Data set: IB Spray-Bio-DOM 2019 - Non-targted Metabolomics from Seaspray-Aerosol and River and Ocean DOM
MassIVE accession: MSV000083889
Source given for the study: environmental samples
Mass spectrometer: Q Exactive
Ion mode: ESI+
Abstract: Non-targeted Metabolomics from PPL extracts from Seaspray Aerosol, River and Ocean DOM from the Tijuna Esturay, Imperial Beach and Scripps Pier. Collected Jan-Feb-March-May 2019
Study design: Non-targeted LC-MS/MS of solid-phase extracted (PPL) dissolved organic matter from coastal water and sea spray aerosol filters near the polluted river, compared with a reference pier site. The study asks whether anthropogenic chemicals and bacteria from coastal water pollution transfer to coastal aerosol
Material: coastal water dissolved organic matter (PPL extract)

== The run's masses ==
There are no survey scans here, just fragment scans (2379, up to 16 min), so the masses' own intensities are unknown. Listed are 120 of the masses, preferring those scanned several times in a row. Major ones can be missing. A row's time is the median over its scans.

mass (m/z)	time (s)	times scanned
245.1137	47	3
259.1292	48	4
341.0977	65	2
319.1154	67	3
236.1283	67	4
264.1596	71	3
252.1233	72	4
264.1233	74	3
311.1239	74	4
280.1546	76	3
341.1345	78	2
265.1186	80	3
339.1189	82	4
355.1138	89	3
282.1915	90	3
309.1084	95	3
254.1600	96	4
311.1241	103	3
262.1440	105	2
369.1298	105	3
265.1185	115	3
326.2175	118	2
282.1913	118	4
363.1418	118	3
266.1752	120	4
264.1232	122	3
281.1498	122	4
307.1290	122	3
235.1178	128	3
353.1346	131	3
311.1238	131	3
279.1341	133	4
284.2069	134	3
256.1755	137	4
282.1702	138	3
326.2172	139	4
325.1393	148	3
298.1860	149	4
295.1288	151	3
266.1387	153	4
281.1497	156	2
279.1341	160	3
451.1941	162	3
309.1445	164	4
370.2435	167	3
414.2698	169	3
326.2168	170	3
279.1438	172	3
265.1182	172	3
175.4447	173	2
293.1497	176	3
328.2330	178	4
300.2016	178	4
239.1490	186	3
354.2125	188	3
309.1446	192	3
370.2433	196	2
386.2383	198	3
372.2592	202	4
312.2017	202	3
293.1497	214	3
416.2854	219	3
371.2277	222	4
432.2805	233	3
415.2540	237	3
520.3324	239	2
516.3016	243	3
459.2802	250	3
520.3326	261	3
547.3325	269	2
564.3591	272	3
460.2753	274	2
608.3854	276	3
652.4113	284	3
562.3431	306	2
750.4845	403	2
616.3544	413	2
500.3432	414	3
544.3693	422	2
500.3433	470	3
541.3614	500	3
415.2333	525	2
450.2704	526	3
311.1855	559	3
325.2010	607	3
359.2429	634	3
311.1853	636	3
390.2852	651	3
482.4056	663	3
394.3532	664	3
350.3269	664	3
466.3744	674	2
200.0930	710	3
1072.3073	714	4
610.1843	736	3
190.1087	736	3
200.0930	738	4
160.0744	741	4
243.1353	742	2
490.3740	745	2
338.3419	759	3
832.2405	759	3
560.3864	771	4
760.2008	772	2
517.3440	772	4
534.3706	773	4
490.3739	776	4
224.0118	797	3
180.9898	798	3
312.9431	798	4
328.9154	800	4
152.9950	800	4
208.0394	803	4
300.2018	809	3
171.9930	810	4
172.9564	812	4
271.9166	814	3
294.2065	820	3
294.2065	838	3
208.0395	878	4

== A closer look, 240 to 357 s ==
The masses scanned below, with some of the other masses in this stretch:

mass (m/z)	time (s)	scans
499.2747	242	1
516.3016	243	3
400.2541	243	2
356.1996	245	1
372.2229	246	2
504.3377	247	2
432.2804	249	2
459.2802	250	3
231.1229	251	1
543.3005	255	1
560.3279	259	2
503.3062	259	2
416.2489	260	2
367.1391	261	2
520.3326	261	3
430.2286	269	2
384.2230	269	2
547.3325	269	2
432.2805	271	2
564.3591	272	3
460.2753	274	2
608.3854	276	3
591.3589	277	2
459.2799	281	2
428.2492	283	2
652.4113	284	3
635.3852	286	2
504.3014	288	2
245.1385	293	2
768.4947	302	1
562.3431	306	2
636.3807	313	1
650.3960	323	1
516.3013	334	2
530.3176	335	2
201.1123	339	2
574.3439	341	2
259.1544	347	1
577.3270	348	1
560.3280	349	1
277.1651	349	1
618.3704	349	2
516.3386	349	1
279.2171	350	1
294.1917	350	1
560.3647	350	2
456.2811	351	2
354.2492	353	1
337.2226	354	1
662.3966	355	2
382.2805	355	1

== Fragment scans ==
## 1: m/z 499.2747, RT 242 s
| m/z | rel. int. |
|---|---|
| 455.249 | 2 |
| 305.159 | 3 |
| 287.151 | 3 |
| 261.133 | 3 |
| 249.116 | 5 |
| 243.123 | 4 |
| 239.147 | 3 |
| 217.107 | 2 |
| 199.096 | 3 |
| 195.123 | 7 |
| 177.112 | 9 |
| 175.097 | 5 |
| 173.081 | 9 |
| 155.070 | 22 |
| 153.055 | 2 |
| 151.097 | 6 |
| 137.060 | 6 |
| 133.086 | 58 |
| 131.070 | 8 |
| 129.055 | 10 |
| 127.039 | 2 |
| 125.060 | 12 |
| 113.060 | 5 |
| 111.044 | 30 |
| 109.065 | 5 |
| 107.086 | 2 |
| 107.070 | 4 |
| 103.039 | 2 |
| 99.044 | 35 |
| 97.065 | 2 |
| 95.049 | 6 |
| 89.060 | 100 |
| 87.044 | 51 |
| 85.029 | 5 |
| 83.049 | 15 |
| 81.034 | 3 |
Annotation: C22H43O12+; most likely C22H42O12 as [M+H]+. No structure assigned.
Chance of each structure for C22H42O12 [M+H]+:
OCCOCCOCCOCCOC1COC2C(OCCOCCOCCOCCO)COC12 (43%)
O=C(CCCCC(=O)OCCOCCOCCOCCO)OCCOCCOCCOCCO (11%)
other (46%)
Peak assignments:
195.123 = C8H19O5+
177.112 = C8H17O4+
175.097 = C8H15O4+
173.081 = C8H13O4+
155.070 = C8H11O3+
151.097 = C6H15O4+
137.060 = C8H9O2+
131.070 = C6H11O3+
129.055 = C6H9O3+
125.060 = C7H9O2+
113.060 = C6H9O2+
111.044 = C6H7O2+
109.065 = C7H9O+
107.070 = C4H11O3+
99.044 = C5H7O2+
95.049 = C6H7O+
89.060 = C4H9O2+
87.044 = C4H7O2+
85.029 = C4H5O2+
83.049 = C5H7O+

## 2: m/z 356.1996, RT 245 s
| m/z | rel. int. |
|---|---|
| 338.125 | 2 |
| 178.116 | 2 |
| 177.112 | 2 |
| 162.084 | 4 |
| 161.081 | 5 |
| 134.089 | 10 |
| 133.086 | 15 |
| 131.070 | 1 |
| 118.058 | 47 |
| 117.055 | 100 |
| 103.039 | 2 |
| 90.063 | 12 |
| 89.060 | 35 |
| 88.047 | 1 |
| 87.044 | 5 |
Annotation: C15H31O9+; most likely C15H30O9 as [M+H]+. No structure assigned. The selected precursor is its M+1 isotope peak.

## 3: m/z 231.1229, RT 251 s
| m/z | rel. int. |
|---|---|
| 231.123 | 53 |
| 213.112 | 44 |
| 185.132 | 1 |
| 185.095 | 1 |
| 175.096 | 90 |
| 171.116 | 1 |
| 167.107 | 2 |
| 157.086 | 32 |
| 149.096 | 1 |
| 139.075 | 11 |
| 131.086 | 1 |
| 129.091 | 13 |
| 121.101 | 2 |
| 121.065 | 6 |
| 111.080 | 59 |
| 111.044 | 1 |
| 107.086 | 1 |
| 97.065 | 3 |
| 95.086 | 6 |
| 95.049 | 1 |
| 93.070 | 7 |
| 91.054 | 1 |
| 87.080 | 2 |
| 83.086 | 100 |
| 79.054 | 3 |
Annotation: Composition C11H19O5+; not identified further.
Chance of each structure for C11H18O5 [M+H]+:
8-(oxiran-2-ylmethoxy)-8-oxooctanoic acid, O=C(O)CCCCCCC(=O)OCC1CO1 (24%)
O=C1CCCCCCC(=O)OC(CO)CO1 (in silico) (3%)
other (73%)
Peak assignments:
231.123 = precursor
213.112 = C11H17O4+ loss of H2O
175.096 = C8H15O4+ loss of C3H4O
157.086 = C8H13O3+ loss of C3H6O2
139.075 = C8H11O2+ loss of C3H8O3
129.091 = C7H13O2+
121.065 = C8H9O+
111.080 = C7H11O+
95.086 = C7H11+
93.070 = C7H9+
83.086 = C6H11+

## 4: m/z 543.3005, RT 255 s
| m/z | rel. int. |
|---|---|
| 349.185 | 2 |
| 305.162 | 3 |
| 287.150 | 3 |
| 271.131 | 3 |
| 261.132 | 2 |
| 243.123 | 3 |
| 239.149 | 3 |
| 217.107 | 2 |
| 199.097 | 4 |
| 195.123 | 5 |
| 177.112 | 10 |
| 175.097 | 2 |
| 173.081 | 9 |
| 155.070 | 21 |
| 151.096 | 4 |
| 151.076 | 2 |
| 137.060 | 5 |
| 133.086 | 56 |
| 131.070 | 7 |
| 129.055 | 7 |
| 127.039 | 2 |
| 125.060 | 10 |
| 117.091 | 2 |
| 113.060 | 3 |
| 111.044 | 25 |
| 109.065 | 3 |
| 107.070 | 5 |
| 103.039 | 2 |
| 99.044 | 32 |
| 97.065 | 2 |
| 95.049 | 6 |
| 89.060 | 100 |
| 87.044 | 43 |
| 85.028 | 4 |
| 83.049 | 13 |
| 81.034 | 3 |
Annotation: Composition C24H47O13+; not identified further.
Peak assignments:
195.123 = C8H19O5+
177.112 = C8H17O4+
173.081 = C8H13O4+
155.070 = C8H11O3+
137.060 = C8H9O2+
131.070 = C6H11O3+
129.055 = C6H9O3+
125.060 = C7H9O2+
111.044 = C6H7O2+
107.070 = C4H11O3+
99.044 = C5H7O2+
95.049 = C6H7O+
89.060 = C4H9O2+
87.044 = C4H7O2+
83.049 = C5H7O+

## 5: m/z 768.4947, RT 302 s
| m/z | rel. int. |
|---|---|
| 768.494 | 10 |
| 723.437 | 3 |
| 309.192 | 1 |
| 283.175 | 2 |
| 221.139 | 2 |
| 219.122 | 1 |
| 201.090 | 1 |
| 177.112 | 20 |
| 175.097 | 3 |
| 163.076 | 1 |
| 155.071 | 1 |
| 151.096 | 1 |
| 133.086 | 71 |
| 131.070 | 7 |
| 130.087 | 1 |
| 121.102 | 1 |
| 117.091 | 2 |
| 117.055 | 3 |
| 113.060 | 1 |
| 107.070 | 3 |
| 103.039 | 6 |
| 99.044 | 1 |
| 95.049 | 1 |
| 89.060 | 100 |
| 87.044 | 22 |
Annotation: C34H74NO17+; most likely C34H70O17 as [M+NH4]+. No structure assigned. Class: Organooxygen compounds.
Chance of each structure for C34H70O17 [M+NH4]+:
CCC(CO)(COCCOCCOCCOCCOCCOCCOCCO)COCCOCCOCCOCCOCCOCCOCCO (in silico) (7%)
CCC(COCCOCCOCCOCCO)(COCCOCCOCCOCCOCCO)COCCOCCOCCOCCOCCO (in silico) (4%)
other (89%)
Peak assignments:
768.494 = precursor
177.112 = C8H17O4+
131.070 = C6H11O3+
103.039 = C4H7O3+
89.060 = C4H9O2+
87.044 = C4H7O2+

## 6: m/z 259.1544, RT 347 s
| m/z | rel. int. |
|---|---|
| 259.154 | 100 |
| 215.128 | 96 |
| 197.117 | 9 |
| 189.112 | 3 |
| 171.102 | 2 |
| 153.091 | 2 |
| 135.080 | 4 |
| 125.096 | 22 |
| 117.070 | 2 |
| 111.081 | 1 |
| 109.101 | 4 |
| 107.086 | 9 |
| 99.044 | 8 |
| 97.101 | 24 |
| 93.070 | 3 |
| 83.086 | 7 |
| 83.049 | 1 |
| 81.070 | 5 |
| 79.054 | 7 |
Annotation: Composition C13H23O5+; not identified further.
Peak assignments:
259.154 = precursor
215.128 = C11H19O4+ loss of C2H4O
197.117 = C11H17O3+ loss of C2H6O2
135.080 = C9H11O+
125.096 = C8H13O+
107.086 = C8H11+
99.044 = C5H7O2+
97.101 = C7H13+
83.086 = C6H11+
81.070 = C6H9+
79.054 = C6H7+

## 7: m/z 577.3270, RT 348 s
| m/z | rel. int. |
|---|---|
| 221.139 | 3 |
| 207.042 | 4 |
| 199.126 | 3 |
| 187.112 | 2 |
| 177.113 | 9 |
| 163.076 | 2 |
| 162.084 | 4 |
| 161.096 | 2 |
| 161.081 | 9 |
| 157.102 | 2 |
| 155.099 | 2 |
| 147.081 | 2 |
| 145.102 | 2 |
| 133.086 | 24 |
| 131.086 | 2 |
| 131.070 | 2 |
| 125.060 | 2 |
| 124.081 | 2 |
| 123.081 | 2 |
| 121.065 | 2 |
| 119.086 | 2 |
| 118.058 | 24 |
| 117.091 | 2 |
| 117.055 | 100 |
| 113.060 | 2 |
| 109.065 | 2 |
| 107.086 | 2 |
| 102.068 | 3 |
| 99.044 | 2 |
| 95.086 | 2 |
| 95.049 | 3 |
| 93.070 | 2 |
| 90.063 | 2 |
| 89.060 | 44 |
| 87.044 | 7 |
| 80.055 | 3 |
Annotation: Tentative composition C24H50NO14+. The selected precursor is its M+1 isotope peak.

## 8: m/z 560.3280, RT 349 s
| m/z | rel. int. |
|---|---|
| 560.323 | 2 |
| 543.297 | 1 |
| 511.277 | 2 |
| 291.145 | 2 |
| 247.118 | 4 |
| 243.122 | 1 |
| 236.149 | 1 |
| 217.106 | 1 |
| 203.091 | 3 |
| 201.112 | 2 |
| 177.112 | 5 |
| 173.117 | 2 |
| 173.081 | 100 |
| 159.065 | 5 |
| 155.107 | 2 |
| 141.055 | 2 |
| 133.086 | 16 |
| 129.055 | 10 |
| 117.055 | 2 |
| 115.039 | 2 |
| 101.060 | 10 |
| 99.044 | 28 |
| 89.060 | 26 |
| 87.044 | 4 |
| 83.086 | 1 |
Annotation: C24H50NO13+; most likely C24H46O13 as [M+NH4]+. No structure assigned.
Chance of each structure for C24H46O13 [M+NH4]+:
COC(=O)CCCC(=O)OCCOCCOCCOCCOCCOCCOCCOCCOCCO (in silico) (8%)
O=C(O)CCCCC(=O)OCCOCCOCCOCCOCCOCCOCCOCCOCCO (5%)
other (87%)
Peak assignments:
560.323 = precursor
247.118 = C11H19O6+
177.112 = C8H17O4+
173.081 = C8H13O4+
159.065 = C7H11O4+
129.055 = C6H9O3+
101.060 = C5H9O2+
99.044 = C5H7O2+
89.060 = C4H9O2+
87.044 = C4H7O2+

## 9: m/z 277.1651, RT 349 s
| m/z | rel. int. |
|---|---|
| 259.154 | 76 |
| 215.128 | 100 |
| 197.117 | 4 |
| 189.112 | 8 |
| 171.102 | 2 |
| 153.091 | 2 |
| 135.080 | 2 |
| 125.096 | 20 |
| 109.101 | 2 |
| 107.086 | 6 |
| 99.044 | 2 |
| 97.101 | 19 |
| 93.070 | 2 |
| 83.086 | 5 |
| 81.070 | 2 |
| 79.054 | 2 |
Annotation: C13H25O6+; most likely C13H24O6 as [M+H]+. No structure assigned.
Chance of each structure for C13H24O6 [M+H]+:
bis(2-hydroxyethyl) nonanedioate, O=C(CCCCCCCC(=O)OCCO)OCCO (48%)
9-[2-(2-hydroxyethoxy)ethoxy]-9-oxononanoic acid, O=C(O)CCCCCCCC(=O)OCCOCCO (10%)
other (42%)
Peak assignments:
259.154 = C13H23O5+ loss of H2O
215.128 = C11H19O4+ loss of C2H6O2
189.112 = C9H17O4+ loss of C4H8O2
125.096 = C8H13O+
107.086 = C8H11+
97.101 = C7H13+
83.086 = C6H11+

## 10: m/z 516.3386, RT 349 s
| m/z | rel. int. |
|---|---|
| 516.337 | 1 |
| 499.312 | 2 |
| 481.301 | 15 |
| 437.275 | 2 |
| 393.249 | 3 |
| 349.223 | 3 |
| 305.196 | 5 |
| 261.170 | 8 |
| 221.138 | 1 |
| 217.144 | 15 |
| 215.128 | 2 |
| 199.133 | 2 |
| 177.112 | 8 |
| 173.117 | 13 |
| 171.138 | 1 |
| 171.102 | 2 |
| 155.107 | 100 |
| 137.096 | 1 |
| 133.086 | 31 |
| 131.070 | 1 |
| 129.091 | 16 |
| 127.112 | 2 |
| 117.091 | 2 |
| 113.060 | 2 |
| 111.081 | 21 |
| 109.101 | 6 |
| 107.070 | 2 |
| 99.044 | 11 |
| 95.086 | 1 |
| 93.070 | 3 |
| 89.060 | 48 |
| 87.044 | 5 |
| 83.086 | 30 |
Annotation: C23H50NO11+; most likely C23H46O11 as [M+NH4]+. No structure assigned.
Peak assignments:
516.337 = precursor
481.301 = C23H45O10+ loss of H2O + NH3
261.170 = C13H25O5+
217.144 = C11H21O4+
177.112 = C8H17O4+
173.117 = C9H17O3+
155.107 = C9H15O2+
129.091 = C7H13O2+
111.081 = C7H11O+
109.101 = C8H13+
99.044 = C5H7O2+
89.060 = C4H9O2+
87.044 = C4H7O2+
83.086 = C6H11+

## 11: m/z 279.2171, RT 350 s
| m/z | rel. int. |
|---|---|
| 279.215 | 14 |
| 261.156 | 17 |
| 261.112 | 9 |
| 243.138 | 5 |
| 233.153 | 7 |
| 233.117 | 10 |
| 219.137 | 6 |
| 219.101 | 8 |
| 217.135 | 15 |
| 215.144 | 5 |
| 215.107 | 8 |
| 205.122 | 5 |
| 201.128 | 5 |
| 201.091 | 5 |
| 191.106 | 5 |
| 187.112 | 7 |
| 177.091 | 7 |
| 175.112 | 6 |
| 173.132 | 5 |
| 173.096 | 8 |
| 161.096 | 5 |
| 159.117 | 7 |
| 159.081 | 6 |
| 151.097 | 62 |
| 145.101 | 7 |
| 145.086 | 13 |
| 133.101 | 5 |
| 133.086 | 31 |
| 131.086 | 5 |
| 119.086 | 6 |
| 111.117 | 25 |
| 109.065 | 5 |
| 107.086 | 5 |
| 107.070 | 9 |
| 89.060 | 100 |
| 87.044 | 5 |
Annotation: C14H31O5+; most likely C14H30O5 as [M+H]+. No structure assigned.
Peak assignments:
279.215 = precursor
151.097 = C6H15O4+
145.101 = C11H13+
145.086 = C7H13O3+
131.086 = C10H11+
119.086 = C9H11+
111.117 = C8H15+
109.065 = C7H9O+
107.086 = C8H11+
107.070 = C4H11O3+
89.060 = C4H9O2+
87.044 = C4H7O2+

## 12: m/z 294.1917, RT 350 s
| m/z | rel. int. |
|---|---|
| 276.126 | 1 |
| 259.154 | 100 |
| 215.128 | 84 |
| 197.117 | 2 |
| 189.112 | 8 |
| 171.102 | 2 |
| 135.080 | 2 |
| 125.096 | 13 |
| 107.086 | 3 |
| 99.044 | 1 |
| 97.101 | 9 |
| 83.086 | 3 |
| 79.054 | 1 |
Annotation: Appears at about the same time as scan 9, and the two masses fit one molecule, C13H24O6, as [M+H]+ there and [M+NH4]+ here. So this ion is probably C13H28NO6+.
Chance of each structure for C13H24O6 [M+NH4]+:
bis(2-hydroxyethyl) nonanedioate, O=C(CCCCCCCC(=O)OCCO)OCCO (43%)
9-[2-(2-hydroxyethoxy)ethoxy]-9-oxononanoic acid, O=C(O)CCCCCCCC(=O)OCCOCCO (18%)
bis(2-hydroxyethyl) 2,2-di(propan-2-yl)propanedioate, CC(C)C(C(=O)OCCO)(C(=O)OCCO)C(C)C (7%)
other (32%)
Peak assignments:
259.154 = C13H23O5+ loss of H2O + NH3
215.128 = C11H19O4+
189.112 = C9H17O4+
125.096 = C8H13O+
97.101 = C7H13+

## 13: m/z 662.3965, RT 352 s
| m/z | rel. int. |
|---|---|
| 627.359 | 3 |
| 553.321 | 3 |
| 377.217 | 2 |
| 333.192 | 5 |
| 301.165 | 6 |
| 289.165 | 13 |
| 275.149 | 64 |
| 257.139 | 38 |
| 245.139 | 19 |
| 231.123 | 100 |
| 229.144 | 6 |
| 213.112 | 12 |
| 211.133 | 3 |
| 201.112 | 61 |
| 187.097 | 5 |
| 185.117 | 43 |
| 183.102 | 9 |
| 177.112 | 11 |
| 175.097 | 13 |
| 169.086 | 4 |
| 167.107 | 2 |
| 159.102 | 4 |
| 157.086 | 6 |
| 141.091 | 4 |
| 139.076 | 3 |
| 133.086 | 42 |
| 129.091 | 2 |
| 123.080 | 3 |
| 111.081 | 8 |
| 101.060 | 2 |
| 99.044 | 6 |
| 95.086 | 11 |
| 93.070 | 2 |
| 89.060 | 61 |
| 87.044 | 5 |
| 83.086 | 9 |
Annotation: C29H60NO15+; most likely C29H56O15 as [M+NH4]+. No structure assigned.
Peak assignments:
333.192 = C16H29O7+
301.165 = C15H25O6+
289.165 = C14H25O6+
275.149 = C13H23O6+
257.139 = C13H21O5+
245.139 = C12H21O5+
231.123 = C11H19O5+
229.144 = C12H21O4+
213.112 = C11H17O4+
201.112 = C10H17O4+
187.097 = C9H15O4+
185.117 = C10H17O3+
183.102 = C10H15O3+
177.112 = C8H17O4+
175.097 = C8H15O4+
169.086 = C9H13O3+
159.102 = C8H15O3+
157.086 = C8H13O3+
141.091 = C8H13O2+
111.081 = C7H11O+
99.044 = C5H7O2+
95.086 = C7H11+
89.060 = C4H9O2+
87.044 = C4H7O2+
83.086 = C6H11+

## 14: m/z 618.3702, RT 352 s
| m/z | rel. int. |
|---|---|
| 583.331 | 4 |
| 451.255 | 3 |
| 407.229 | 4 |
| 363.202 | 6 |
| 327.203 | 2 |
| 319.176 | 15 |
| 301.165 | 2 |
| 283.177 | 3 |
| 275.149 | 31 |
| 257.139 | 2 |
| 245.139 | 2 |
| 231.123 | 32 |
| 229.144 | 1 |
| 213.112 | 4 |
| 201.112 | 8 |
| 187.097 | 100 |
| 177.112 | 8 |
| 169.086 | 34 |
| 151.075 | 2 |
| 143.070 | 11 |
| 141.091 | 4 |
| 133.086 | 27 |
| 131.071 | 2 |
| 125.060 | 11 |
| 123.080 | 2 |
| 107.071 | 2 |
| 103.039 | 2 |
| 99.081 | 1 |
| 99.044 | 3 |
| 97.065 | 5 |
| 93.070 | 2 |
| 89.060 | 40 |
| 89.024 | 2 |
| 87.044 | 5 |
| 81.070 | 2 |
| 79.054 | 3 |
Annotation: C27H56NO14+; most likely C27H52O14 as [M+NH4]+. No structure assigned.
Chance of each structure for C27H52O14 [M+NH4]+:
O=C(O)CCCCCC(=O)OCCOCCOCCOCCOCCOCCOCCOCCOCCOCCO (in silico) (16%)
other (84%)
Peak assignments:
319.176 = C15H27O7+
275.149 = C13H23O6+
231.123 = C11H19O5+
213.112 = C11H17O4+
201.112 = C10H17O4+
187.097 = C9H15O4+
177.112 = C8H17O4+
169.086 = C9H13O3+
143.070 = C7H11O3+
125.060 = C7H9O2+
97.065 = C6H9O+
89.060 = C4H9O2+
87.044 = C4H7O2+

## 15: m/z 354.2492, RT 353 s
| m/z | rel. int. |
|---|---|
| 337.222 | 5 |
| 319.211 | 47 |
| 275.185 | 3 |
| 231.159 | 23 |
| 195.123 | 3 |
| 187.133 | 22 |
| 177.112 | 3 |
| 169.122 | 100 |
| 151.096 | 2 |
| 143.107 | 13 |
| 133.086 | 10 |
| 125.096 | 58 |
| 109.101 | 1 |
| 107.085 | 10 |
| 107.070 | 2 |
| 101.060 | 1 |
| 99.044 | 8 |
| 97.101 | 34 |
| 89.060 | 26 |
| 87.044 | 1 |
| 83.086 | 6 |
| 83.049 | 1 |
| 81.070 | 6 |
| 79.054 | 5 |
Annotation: C16H36NO7+; most likely C16H32O7 as [M+NH4]+. No structure assigned.
Peak assignments:
337.222 = C16H33O7+ loss of NH3
319.211 = C16H31O6+ loss of H2O + NH3
187.133 = C10H19O3+
169.122 = C10H17O2+
143.107 = C8H15O2+
125.096 = C8H13O+
107.085 = C8H11+
99.044 = C5H7O2+
97.101 = C7H13+
89.060 = C4H9O2+
83.086 = C6H11+
81.070 = C6H9+
79.054 = C6H7+

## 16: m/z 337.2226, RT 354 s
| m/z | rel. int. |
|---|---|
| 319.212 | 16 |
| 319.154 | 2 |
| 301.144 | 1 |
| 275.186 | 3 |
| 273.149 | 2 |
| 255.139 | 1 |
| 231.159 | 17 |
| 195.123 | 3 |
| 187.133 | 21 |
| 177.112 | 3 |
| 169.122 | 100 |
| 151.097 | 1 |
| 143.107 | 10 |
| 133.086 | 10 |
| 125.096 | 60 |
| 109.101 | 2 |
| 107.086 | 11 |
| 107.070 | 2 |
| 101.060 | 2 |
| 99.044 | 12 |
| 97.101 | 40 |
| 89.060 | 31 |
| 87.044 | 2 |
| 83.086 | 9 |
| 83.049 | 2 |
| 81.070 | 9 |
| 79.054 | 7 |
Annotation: Appears at about the same time as scan 15, and the two masses fit one molecule, C16H32O7, as [M+NH4]+ there and [M+H]+ here. The ion is then C16H33O7+.
Peak assignments:
319.212 = C16H31O6+ loss of H2O
231.159 = C12H23O4+
187.133 = C10H19O3+
169.122 = C10H17O2+
143.107 = C8H15O2+
125.096 = C8H13O+
107.086 = C8H11+
99.044 = C5H7O2+
97.101 = C7H13+
89.060 = C4H9O2+
83.086 = C6H11+
81.070 = C6H9+
79.054 = C6H7+

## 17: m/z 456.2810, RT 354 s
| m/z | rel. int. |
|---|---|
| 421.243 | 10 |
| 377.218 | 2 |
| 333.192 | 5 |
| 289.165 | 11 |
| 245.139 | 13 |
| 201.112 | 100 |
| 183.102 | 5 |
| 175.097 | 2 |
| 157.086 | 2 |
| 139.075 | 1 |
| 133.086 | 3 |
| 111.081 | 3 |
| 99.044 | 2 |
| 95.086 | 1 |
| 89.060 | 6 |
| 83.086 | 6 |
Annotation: C20H42NO10+; most likely C20H38O10 as [M+NH4]+. No structure assigned.
Chance of each structure for C20H38O10 [M+NH4]+:
O=C(O)CCCCCCC(=O)OCCOCCOCCOCCOCCOCCO (in silico) (18%)
other (82%)
Peak assignments:
421.243 = C20H37O9+ loss of H2O + NH3
245.139 = C12H21O5+
201.112 = C10H17O4+
183.102 = C10H15O3+
89.060 = C4H9O2+
83.086 = C6H11+

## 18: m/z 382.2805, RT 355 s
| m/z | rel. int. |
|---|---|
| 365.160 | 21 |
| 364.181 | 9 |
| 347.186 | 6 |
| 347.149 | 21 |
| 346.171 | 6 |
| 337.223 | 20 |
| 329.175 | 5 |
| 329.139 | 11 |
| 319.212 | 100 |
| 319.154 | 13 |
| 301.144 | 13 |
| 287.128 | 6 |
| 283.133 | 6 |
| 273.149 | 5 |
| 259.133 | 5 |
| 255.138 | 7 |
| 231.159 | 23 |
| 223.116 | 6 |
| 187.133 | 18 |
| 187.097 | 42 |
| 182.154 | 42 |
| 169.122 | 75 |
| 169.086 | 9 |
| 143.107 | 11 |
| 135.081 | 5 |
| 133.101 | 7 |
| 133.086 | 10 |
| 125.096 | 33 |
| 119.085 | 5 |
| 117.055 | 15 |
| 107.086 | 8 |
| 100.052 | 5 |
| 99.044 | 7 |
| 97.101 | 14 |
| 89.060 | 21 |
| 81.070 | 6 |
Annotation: Composition C18H40NO7+; not identified further.
Peak assignments:
337.223 = C16H33O7+ loss of C2H7N
319.212 = C16H31O6+
187.133 = C10H19O3+
187.097 = C9H15O4+
182.154 = C11H20NO+
169.122 = C10H17O2+
169.086 = C9H13O3+
143.107 = C8H15O2+
135.081 = C9H11O+
125.096 = C8H13O+
119.085 = C9H11+
117.055 = C5H9O3+
107.086 = C8H11+
99.044 = C5H7O2+
97.101 = C7H13+
89.060 = C4H9O2+
81.070 = C6H9+

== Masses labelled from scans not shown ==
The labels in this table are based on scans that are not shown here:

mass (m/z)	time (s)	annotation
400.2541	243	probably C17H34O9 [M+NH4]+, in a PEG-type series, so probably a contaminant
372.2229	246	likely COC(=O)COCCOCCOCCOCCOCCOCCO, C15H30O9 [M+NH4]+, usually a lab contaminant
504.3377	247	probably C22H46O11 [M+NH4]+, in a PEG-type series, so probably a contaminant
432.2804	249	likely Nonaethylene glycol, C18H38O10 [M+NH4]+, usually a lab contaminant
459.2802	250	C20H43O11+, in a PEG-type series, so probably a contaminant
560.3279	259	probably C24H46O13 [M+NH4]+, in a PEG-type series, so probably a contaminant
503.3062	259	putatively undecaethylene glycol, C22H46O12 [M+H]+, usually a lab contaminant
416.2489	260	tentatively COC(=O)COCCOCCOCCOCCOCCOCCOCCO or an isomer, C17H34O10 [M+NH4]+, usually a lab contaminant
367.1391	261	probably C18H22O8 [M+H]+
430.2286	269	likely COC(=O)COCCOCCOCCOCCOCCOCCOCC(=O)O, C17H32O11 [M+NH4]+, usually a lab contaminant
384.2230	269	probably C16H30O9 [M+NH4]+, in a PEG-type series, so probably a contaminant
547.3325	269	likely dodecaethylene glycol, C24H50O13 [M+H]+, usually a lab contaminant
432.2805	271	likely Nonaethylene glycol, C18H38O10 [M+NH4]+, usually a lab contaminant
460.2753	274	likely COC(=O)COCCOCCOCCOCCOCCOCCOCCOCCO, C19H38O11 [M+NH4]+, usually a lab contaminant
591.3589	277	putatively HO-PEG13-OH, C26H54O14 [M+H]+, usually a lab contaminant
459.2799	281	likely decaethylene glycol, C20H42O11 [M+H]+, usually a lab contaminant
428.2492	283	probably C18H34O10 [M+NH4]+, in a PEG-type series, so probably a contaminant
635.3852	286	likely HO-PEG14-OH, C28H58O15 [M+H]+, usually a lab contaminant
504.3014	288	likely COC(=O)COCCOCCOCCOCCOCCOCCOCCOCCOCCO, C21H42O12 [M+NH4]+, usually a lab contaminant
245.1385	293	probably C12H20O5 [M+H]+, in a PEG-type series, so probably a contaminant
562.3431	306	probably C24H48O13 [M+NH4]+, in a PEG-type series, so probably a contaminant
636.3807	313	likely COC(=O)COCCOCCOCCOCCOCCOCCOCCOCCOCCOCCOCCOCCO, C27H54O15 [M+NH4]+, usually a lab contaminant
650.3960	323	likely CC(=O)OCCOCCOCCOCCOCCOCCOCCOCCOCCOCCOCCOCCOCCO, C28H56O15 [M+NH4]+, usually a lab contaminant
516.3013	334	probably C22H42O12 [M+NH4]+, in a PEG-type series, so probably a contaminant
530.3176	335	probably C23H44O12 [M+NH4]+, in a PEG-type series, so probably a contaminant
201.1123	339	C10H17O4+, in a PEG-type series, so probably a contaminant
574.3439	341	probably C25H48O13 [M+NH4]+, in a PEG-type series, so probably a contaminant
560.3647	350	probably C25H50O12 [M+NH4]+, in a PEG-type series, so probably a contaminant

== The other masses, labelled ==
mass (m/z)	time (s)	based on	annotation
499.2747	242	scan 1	probably C22H42O12 [M+H]+
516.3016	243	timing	probably [M+NH4]+ of the molecule that gives 499.2747 (C22H42O12)
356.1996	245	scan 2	perhaps an isotope peak of C15H31O9+
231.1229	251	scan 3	C11H19O5+
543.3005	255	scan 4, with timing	probably [M+H]+ of the molecule that gives 560.3279 (C24H46O13), in a PEG-type series, so probably a contaminant
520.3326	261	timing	probably [M+NH4]+ of the molecule that gives 503.3062 (putatively undecaethylene glycol), usually a lab contaminant
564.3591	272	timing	probably [M+NH4]+ of the molecule that gives 547.3325 (likely dodecaethylene glycol), usually a lab contaminant
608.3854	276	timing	probably [M+NH4]+ of the molecule that gives 591.3589 (putatively HO-PEG13-OH), usually a lab contaminant
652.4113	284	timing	probably [M+NH4]+ of the molecule that gives 635.3852 (likely HO-PEG14-OH), usually a lab contaminant
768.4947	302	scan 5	probably C34H70O17 [M+NH4]+, in a PEG-type series, so probably a contaminant
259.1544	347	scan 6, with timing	probably [M+H-H2O]+ of the molecule that gives 277.1651 (C13H24O6)
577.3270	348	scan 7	perhaps an isotope peak of C24H50NO14+
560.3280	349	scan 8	probably C24H46O13 [M+NH4]+, in a PEG-type series, so probably a contaminant
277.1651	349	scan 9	probably C13H24O6 [M+H]+
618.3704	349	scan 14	probably C27H52O14 [M+NH4]+, in a PEG-type series, so probably a contaminant
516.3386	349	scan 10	probably C23H46O11 [M+NH4]+, in a PEG-type series, so probably a contaminant
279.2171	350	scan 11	probably C14H30O5 [M+H]+
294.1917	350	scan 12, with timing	probably [M+NH4]+ of the molecule that gives 277.1651 (C13H24O6)
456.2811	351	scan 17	probably C20H38O10 [M+NH4]+, in a PEG-type series, so probably a contaminant
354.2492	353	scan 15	probably C16H32O7 [M+NH4]+, in a PEG-type series, so probably a contaminant
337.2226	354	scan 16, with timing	probably [M+H]+ of the molecule that gives 354.2492 (C16H32O7), in a PEG-type series, so probably a contaminant
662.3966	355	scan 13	probably C29H56O15 [M+NH4]+, in a PEG-type series, so probably a contaminant
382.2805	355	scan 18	C18H40NO7+

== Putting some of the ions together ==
- At 242 s, 2 masses probably come from one molecule, C22H42O12: 499.2747 [M+H]+ and 516.3016 [M+NH4]+.
- At 259 s, 2 masses probably come from one molecule, C24H46O13, in a PEG-type series, so probably a contaminant: 560.3279 [M+NH4]+ and 543.3005 [M+H]+.
- At 259 s, 2 masses probably come from one molecule, putatively undecaethylene glycol (C22H46O12), usually a lab contaminant: 503.3062 [M+H]+ and 520.3326 [M+NH4]+.
- At 269 s, 2 masses probably come from one molecule, likely dodecaethylene glycol (C24H50O13), usually a lab contaminant: 547.3325 [M+H]+ and 564.3591 [M+NH4]+.
- At 277 s, 2 masses probably come from one molecule, putatively HO-PEG13-OH (C26H54O14), usually a lab contaminant: 591.3589 [M+H]+ and 608.3854 [M+NH4]+.
- At 286 s, 2 masses probably come from one molecule, likely HO-PEG14-OH (C28H58O15), usually a lab contaminant: 635.3852 [M+H]+ and 652.4113 [M+NH4]+.
- At 349 s, 3 masses probably come from one molecule, C13H24O6: 277.1651 [M+H]+, 294.1917 [M+NH4]+ and 259.1544 [M+H-H2O]+.
- At 353 s, 2 masses probably come from one molecule, C16H32O7, in a PEG-type series, so probably a contaminant: 354.2492 [M+NH4]+ and 337.2226 [M+H]+.